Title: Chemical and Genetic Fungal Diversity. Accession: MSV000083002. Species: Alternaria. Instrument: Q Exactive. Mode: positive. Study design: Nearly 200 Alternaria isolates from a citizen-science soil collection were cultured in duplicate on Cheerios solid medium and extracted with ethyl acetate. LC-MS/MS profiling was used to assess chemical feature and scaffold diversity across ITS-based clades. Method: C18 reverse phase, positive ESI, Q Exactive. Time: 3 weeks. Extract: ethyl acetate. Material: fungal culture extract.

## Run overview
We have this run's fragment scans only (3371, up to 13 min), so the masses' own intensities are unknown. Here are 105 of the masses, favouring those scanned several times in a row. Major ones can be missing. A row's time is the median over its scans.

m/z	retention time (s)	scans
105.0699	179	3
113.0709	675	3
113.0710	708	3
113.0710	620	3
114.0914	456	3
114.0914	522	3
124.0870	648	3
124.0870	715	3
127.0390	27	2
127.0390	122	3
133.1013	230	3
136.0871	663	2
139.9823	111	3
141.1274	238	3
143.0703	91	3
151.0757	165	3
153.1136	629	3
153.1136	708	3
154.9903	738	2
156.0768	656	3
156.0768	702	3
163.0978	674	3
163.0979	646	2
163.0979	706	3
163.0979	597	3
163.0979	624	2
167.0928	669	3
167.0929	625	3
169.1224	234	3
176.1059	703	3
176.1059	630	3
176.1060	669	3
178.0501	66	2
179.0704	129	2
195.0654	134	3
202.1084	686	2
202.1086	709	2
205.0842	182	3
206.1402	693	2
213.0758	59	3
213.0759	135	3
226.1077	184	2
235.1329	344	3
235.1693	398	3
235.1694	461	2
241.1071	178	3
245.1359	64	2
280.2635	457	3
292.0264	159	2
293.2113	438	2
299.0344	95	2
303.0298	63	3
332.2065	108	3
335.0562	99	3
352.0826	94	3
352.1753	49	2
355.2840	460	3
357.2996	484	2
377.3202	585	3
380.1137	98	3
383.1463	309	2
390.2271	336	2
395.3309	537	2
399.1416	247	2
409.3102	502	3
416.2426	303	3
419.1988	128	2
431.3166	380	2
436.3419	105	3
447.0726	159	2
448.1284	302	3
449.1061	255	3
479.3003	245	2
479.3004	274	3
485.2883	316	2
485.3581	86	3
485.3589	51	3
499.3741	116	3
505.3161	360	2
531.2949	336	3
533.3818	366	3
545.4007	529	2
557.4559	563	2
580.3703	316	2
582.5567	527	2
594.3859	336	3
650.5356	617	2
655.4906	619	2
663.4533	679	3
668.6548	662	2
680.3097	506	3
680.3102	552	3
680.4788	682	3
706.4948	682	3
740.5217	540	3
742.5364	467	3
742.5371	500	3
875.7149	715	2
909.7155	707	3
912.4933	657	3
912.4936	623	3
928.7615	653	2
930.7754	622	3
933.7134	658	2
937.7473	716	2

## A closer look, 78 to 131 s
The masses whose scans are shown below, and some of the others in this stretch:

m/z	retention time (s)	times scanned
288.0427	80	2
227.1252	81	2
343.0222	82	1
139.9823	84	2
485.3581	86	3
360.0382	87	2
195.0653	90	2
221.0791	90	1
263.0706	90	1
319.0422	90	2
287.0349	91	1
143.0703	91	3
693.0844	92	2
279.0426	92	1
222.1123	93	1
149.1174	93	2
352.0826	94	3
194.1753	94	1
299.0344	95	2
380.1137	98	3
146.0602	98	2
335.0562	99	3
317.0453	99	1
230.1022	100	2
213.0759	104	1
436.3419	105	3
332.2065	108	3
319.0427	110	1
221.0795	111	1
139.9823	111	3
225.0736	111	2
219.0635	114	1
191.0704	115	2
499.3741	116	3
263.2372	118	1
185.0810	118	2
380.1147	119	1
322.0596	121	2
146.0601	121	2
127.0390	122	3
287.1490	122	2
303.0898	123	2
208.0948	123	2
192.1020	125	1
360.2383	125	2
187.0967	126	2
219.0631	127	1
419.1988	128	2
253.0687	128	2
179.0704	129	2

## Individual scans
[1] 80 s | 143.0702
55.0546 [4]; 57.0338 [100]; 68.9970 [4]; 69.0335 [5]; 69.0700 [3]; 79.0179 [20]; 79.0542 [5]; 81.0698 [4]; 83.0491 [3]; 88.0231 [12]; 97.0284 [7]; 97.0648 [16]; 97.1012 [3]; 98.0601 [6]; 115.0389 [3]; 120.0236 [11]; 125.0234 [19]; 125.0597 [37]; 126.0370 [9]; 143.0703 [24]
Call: Composition C7H11O3+; not identified further.
Fragment ions: 143.0703 precursor | 125.0597 C7H9O2+ (H2O lost) | 97.0648 C6H9O+ (CH2O2 lost) | 97.0284 C5H5O2+ (C2H6O lost) | 81.0698 C6H9+ (CH2O3 lost) | 79.0542 C6H7+ (CH2O2 + H2O lost) | 79.0179 C5H3O+ | 69.0335 C4H5O+ (C3H6O2 lost) | 57.0338 C3H5O+ (C4H6O2 lost) | 55.0546 C4H7+ (C3H4O3 lost)

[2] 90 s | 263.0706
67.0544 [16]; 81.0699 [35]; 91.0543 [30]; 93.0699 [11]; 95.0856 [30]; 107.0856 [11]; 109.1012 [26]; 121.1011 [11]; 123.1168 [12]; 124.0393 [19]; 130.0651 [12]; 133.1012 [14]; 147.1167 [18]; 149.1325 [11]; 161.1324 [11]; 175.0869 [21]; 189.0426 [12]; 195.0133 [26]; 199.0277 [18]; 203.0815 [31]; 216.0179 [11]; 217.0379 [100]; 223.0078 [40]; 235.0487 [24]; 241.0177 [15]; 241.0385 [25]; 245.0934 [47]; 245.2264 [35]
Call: Small ions: 130.0651 C9H8N+, 124.0393 C6H6NO2+, 109.1012 C8H13+, 107.0856 C8H11+, 95.0856 C7H11+, 93.0699 C7H9+, 91.0543 C7H7+, 81.0699 C6H9+, 67.0544 C5H7+.

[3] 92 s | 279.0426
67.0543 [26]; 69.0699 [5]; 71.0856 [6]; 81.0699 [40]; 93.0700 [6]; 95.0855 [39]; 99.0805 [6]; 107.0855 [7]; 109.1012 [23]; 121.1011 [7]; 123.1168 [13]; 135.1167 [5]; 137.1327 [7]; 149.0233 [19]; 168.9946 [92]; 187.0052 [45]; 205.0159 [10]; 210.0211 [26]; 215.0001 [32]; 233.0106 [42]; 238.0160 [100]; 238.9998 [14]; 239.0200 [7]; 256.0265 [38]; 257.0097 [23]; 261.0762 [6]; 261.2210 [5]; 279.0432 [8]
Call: Small ions: 93.0700 C7H9+, 81.0699 C6H9+, 71.0856 C5H11+, 69.0699 C5H9+, 67.0543 C5H7+.

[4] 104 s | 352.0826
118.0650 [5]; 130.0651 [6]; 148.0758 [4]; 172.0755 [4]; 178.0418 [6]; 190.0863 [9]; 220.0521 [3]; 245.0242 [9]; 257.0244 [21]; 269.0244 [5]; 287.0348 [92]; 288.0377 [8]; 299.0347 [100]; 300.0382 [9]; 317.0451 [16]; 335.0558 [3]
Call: [M+NH4]+ of C13H16Cl2N2O4; best candidate, uncertain: CC(=O)Nc1ccc(C(O)C(CO)NC(=O)C(Cl)Cl)cc1. Class: Benzene and substituted derivatives.
Possible structures for C13H16Cl2N2O4 [M+NH4]+ (probability): CC(=O)Nc1ccc(C(O)C(CO)NC(=O)C(Cl)Cl)cc1, p=67% | CC(=O)Nc1cccc(C(O)C(CO)NC(=O)C(Cl)Cl)c1 (in silico), p=3% | not listed, p=30%
Fragment ions: 317.0451 C13H15Cl2N2O3+ (H2O + NH3 lost) | 299.0347 C13H13Cl2N2O2+ (2 H2O + NH3 lost) | 287.0348 C12H13Cl2N2O2+ | 269.0244 C12H11Cl2N2O+ | 257.0244 C11H11Cl2N2O+ | 245.0242 C10H11Cl2N2O+ | 190.0863 C11H12NO2+ | 178.0418 C10H9ClN+ | 130.0651 C9H8N+ | 118.0650 C8H8N+

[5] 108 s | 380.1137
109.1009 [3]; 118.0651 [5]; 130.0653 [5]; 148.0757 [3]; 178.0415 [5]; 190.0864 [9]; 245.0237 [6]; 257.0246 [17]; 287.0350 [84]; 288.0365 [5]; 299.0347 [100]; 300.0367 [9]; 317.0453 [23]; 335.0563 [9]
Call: Small ions: 130.0653 C9H8N+, 118.0651 C8H8N+.

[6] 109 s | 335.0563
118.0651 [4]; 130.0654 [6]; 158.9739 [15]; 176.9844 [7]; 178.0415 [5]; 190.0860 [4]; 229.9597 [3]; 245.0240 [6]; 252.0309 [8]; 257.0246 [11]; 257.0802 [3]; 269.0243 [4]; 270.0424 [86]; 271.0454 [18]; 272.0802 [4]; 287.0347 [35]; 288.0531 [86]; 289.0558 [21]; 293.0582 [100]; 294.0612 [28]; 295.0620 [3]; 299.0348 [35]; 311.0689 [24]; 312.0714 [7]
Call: Elutes with scan 4, and together they fit one molecule, C13H16Cl2N2O4, as [M+NH4]+ there and [M+H]+ here. That would make the ion C13H17Cl2N2O4+.

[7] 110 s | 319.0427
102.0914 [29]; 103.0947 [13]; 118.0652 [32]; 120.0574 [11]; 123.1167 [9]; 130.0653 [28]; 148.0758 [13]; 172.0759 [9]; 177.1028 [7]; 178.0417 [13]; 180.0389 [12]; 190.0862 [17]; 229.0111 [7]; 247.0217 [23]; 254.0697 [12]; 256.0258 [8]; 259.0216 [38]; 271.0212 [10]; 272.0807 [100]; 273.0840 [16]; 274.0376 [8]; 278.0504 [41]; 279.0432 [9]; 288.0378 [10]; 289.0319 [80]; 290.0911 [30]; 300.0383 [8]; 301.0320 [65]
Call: Best ion formula, uncertain: C13H12NaO8+. This scan alone may not settle the call. Some main peaks are unassigned, so the spectrum may be mixed.

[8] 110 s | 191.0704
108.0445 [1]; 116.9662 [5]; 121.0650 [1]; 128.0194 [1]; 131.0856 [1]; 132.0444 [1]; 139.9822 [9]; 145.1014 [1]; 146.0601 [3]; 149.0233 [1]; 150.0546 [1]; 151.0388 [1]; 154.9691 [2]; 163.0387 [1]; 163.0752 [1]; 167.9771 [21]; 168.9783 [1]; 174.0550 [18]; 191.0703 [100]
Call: Best ion formula, uncertain: C11H11O3+. This scan alone may not settle the call.

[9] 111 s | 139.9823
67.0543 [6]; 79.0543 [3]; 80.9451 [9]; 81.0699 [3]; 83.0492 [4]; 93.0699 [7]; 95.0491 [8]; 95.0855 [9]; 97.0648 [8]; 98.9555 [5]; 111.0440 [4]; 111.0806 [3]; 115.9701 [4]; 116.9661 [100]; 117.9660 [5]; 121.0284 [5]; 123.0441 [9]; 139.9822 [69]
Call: Not annotated.

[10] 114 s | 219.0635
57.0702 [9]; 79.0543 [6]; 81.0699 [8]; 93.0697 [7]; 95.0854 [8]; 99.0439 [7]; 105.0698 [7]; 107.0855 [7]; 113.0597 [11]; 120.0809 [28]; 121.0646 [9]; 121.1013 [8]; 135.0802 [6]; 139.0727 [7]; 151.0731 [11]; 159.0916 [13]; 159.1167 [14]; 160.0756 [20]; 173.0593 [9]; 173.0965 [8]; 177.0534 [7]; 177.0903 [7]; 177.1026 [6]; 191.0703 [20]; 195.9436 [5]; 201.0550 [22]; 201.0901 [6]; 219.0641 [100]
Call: Precursor loses C2H2O to 177.0534, CH2O2 to 173.0593. Small ions: 135.0802 C9H11O+, 121.0646 C8H9O+, 113.0597 C6H9O2+, 107.0855 C8H11+, 105.0698 C8H9+, 99.0439 C5H7O2+, 95.0854 C7H11+, 93.0697 C7H9+, 81.0699 C6H9+, 79.0543 C6H7+, 57.0702 C4H9+.

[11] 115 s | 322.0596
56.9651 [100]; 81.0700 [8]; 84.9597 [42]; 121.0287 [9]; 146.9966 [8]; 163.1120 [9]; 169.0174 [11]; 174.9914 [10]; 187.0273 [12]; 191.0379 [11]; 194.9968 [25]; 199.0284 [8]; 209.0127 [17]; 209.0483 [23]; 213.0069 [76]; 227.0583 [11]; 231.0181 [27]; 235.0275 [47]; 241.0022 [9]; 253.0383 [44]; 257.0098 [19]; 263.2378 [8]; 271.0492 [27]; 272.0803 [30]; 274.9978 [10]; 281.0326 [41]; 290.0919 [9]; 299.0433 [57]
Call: Reads as calcium adduct ion (CaC13H16NO6+).

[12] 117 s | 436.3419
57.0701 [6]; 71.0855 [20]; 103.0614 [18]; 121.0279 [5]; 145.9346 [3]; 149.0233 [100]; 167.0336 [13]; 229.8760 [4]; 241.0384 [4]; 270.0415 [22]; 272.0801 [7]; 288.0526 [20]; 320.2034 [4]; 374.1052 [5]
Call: Composition C26H46NO4+; not identified further. Class: Benzene and substituted derivatives. This scan alone may not settle the call.
Possible structures for C26H42O4 [M+NH4]+ (probability): Dinonyl phthalate, CCCCCCCCCOC(=O)c1ccccc1C(=O)OCCCCCCCCC, p=17% | 2-octadecoxycarbonylbenzoic acid, CCCCCCCCCCCCCCCCCCOC(=O)c1ccccc1C(=O)O, p=7% | Octyl decyl phthalate, CCCCCCCCCCOC(=O)c1ccccc1C(=O)OCCCCCCCC, p=7% | 1-O-heptyl 2-O-undecyl benzene-1,2-dicarboxylate, CCCCCCCCCCCOC(=O)c1ccccc1C(=O)OCCCCCCC, p=5% | 2-O-heptan-4-yl 1-O-undecyl benzene-1,2-dicarboxylate, CCCCCCCCCCCOC(=O)c1ccccc1C(=O)OC(CCC)CCC, p=4% | not listed, p=60%
Fragment ions: 167.0336 C8H7O4+ | 149.0233 C8H5O3+ | 121.0279 C7H5O2+ | 71.0855 C5H11+ | 57.0701 C4H9+

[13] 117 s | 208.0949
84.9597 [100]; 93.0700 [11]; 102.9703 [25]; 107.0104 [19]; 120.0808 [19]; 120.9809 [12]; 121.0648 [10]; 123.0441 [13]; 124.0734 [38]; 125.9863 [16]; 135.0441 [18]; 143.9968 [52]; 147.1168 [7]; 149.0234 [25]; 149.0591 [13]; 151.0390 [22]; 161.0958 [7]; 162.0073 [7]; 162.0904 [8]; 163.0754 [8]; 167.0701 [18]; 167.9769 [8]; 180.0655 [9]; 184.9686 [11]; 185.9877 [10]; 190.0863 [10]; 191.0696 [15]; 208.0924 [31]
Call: Best ion formula, uncertain: C9H15NNaO3+. This ion alone may not settle the call.

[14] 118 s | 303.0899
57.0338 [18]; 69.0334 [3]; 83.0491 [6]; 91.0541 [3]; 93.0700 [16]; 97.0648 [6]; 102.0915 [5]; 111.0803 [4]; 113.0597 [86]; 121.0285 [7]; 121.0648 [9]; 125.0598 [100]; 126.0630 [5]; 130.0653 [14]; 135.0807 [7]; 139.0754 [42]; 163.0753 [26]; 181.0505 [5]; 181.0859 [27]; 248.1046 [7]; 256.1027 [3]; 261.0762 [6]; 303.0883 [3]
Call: Tentative formulas, best first: C13H19O6S+ 0.18. Small ions: 135.0807 C9H11O+, 130.0653 C9H8N+, 125.0598 C7H9O2+, 121.0648 C8H9O+, 113.0597 C6H9O2+, 102.0915 C5H12NO+, 97.0648 C6H9O+, 93.0700 C7H9+, 83.0491 C5H7O+, 57.0338 C3H5O+.

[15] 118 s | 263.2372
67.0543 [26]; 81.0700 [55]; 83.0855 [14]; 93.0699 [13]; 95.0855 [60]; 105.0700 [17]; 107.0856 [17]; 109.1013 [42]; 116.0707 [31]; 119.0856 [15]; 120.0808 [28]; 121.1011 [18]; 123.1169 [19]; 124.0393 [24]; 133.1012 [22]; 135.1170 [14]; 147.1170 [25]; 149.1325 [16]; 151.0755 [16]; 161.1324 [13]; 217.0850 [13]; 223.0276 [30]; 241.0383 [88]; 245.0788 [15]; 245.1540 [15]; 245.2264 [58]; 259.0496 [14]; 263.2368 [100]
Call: Precursor loses H2O to 245.2264. Small ions: 161.1324 C12H17+, 149.1325 C11H17+, 147.1170 C11H15+, 135.1170 C10H15+, 133.1012 C10H13+, 123.1169 C9H15+, 121.1011 C9H13+, 119.0856 C9H11+, 109.1013 C8H13+, 107.0856 C8H11+, 105.0700 C8H9+, 95.0855 C7H11+, 93.0699 C7H9+, 83.0855 C6H11+, 81.0700 C6H9+, 67.0543 C5H7+.

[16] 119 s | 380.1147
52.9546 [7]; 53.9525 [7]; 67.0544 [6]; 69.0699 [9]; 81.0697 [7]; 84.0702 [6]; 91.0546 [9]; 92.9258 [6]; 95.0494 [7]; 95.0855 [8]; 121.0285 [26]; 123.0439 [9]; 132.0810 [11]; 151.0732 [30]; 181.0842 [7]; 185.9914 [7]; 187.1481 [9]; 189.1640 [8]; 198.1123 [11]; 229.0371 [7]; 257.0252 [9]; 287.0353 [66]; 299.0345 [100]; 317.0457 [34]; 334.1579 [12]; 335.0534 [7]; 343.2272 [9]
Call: Small ions: 132.0810 C9H10N+, 123.0439 C7H7O2+, 95.0855 C7H11+, 95.0494 C6H7O+, 91.0546 C7H7+, 81.0697 C6H9+, 69.0699 C5H9+, 67.0544 C5H7+.

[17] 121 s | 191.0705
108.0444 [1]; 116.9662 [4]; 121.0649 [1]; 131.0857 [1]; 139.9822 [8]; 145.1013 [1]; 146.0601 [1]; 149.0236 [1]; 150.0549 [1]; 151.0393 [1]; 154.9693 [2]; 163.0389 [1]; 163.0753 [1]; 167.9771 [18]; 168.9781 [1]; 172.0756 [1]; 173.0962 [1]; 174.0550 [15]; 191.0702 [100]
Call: Best ion formula, uncertain: C11H11O3+. This scan alone may not settle the call.

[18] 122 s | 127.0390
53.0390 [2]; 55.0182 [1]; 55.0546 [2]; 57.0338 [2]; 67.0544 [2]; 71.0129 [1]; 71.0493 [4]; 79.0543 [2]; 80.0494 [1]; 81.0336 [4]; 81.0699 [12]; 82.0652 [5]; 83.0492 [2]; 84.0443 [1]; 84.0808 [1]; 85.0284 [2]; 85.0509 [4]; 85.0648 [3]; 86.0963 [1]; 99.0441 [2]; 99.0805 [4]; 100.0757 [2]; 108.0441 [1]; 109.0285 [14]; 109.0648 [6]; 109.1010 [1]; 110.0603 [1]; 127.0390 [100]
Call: Composition C6H7O3+; not identified further.

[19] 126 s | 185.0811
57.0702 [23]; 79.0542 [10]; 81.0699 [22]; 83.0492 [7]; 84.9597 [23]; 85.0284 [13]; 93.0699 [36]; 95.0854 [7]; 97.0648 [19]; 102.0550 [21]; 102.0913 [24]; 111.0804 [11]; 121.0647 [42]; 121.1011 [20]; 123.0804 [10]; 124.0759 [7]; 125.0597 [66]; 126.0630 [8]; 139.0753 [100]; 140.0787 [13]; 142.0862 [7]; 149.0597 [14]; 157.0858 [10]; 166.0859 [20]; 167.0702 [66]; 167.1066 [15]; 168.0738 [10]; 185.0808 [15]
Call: C9H13O4+; most likely C9H12O4 as [M+H]+. No structure assigned.
Fragment ions: 185.0808 precursor | 167.0702 C9H11O3+ (H2O lost) | 157.0858 C8H13O3+ (CO lost) | 149.0597 C9H9O2+ (2 H2O lost) | 139.0753 C8H11O2+ (CH2O2 lost) | 125.0597 C7H9O2+ (C2H4O2 lost) | 123.0804 C8H11O+ (CH2O3 lost) | 121.0647 C8H9O+ (CH2O2 + H2O lost) | 111.0804 C7H11O+ (C2H2O3 lost) | 97.0648 C6H9O+ (C3H4O3 lost) | 95.0854 C7H11+ (C2H2O4 lost) | 93.0699 C7H9+ (C2H4O4 lost) | 85.0284 C4H5O2+ | 83.0492 C5H7O+ | 81.0699 C6H9+ | 79.0542 C6H7+ | 57.0702 C4H9+

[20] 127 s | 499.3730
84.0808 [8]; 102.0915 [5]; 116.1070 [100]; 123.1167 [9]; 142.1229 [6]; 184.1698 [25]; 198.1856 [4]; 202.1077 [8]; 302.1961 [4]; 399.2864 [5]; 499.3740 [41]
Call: Best ion formula, uncertain: C27H51N2O6+.
Possible structures for C27H50N2O6 [M+H]+ (probability): CCCON1C(C(C)C)CC(OC(=O)CC(=O)OC2CC(C(C)C)N(OC)C(C)(C)C2)CC1(C)C, p=12% | CCCON1C(C)(C)CC(OC(=O)CC(=O)OC2CC(C)(C)N(OCCC)C(C)(C)C2)CC1(C)C, p=8% | CC1(C)CC(OC(=O)CCCC(=O)OC2CC(C)(C)N(CCO)C(C)(C)C2)CC(C)(C)N1CCO (in silico), p=3% | not listed, p=77%
Fragment ions: 499.3740 precursor | 399.2864 C21H39N2O5+ | 302.1961 C15H28NO5+ | 202.1077 C9H16NO4+ | 184.1698 C11H22NO+ | 142.1229 C8H16NO+ | 123.1167 C9H15+ | 116.1070 C6H14NO+ | 102.0915 C5H12NO+ | 84.0808 C5H10N+

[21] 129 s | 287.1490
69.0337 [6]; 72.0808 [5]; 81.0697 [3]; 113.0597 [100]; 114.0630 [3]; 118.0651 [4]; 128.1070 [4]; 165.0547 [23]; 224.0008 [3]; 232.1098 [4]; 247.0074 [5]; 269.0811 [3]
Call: [M+H]+ of C14H22O6; best candidate, uncertain: C=C(C)C(=O)OCCOCCOCCOC(=O)C(=C)C.
Possible structures for C14H22O6 [M+H]+ (probability): C=C(C)C(=O)OCCOCCOCCOC(=O)C(=C)C, p=67% | not listed, p=33%
Fragment ions: 113.0597 C6H9O2+ | 69.0337 C4H5O+

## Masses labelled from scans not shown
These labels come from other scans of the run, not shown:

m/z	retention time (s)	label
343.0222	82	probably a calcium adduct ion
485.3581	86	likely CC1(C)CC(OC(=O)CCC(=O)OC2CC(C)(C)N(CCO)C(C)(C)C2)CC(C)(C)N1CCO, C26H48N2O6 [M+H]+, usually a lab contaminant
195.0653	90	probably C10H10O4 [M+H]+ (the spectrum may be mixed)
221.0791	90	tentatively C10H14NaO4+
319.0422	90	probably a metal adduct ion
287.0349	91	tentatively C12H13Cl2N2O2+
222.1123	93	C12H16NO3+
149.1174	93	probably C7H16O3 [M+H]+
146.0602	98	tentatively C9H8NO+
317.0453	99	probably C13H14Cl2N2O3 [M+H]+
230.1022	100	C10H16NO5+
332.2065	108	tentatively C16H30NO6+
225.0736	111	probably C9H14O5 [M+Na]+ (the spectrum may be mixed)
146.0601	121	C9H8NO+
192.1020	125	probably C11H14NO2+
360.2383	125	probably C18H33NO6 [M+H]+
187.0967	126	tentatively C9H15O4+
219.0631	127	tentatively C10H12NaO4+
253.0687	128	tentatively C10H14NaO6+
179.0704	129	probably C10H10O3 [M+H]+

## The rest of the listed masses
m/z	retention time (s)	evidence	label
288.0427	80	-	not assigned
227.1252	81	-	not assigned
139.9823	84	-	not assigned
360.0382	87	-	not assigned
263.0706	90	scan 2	not assigned
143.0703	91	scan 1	C7H11O3+
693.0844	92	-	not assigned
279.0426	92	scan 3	not assigned
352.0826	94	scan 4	tentatively CC(=O)Nc1ccc(C(O)C(CO)NC(=O)C(Cl)Cl)cc1, C13H16Cl2N2O4 [M+NH4]+
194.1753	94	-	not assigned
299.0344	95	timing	probably [M+H-2H2O]+ of the molecule that gives 352.0826 (tentatively CC(=O)Nc1ccc(C(O)C(CO)NC(=O)C(Cl)Cl)cc1)
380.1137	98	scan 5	not assigned
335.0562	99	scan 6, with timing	probably [M+H]+ of the molecule that gives 352.0826 (tentatively CC(=O)Nc1ccc(C(O)C(CO)NC(=O)C(Cl)Cl)cc1)
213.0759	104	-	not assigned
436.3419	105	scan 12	probably C26H46NO4+
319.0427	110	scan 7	tentatively C13H12NaO8+ (the spectrum may be mixed)
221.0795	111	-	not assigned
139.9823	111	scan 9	not assigned
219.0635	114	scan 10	not assigned
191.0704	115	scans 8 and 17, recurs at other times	tentatively C11H11O3+ (perhaps background, or a peak's tail)
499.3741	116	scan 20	tentatively C27H51N2O6+
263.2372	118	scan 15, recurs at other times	not assigned (perhaps background, or a peak's tail)
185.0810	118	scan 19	probably C9H12O4 [M+H]+
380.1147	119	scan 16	not assigned
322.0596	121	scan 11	probably a calcium adduct ion
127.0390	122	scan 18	probably C6H7O3+
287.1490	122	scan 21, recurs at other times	tentatively C=C(C)C(=O)OCCOCCOCCOC(=O)C(=C)C, C14H22O6 [M+H]+, usually a lab contaminant (perhaps background, or a peak's tail)
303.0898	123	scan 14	not assigned
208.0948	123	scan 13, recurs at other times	tentatively C9H15NNaO3+ (perhaps background, or a peak's tail)
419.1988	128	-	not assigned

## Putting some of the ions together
- At 94 s, 3 masses probably come from one molecule, tentatively CC(=O)Nc1ccc(C(O)C(CO)NC(=O)C(Cl)Cl)cc1 (C13H16Cl2N2O4): 352.0826 [M+NH4]+, 335.0562 [M+H]+ and 299.0344 [M+H-2H2O]+.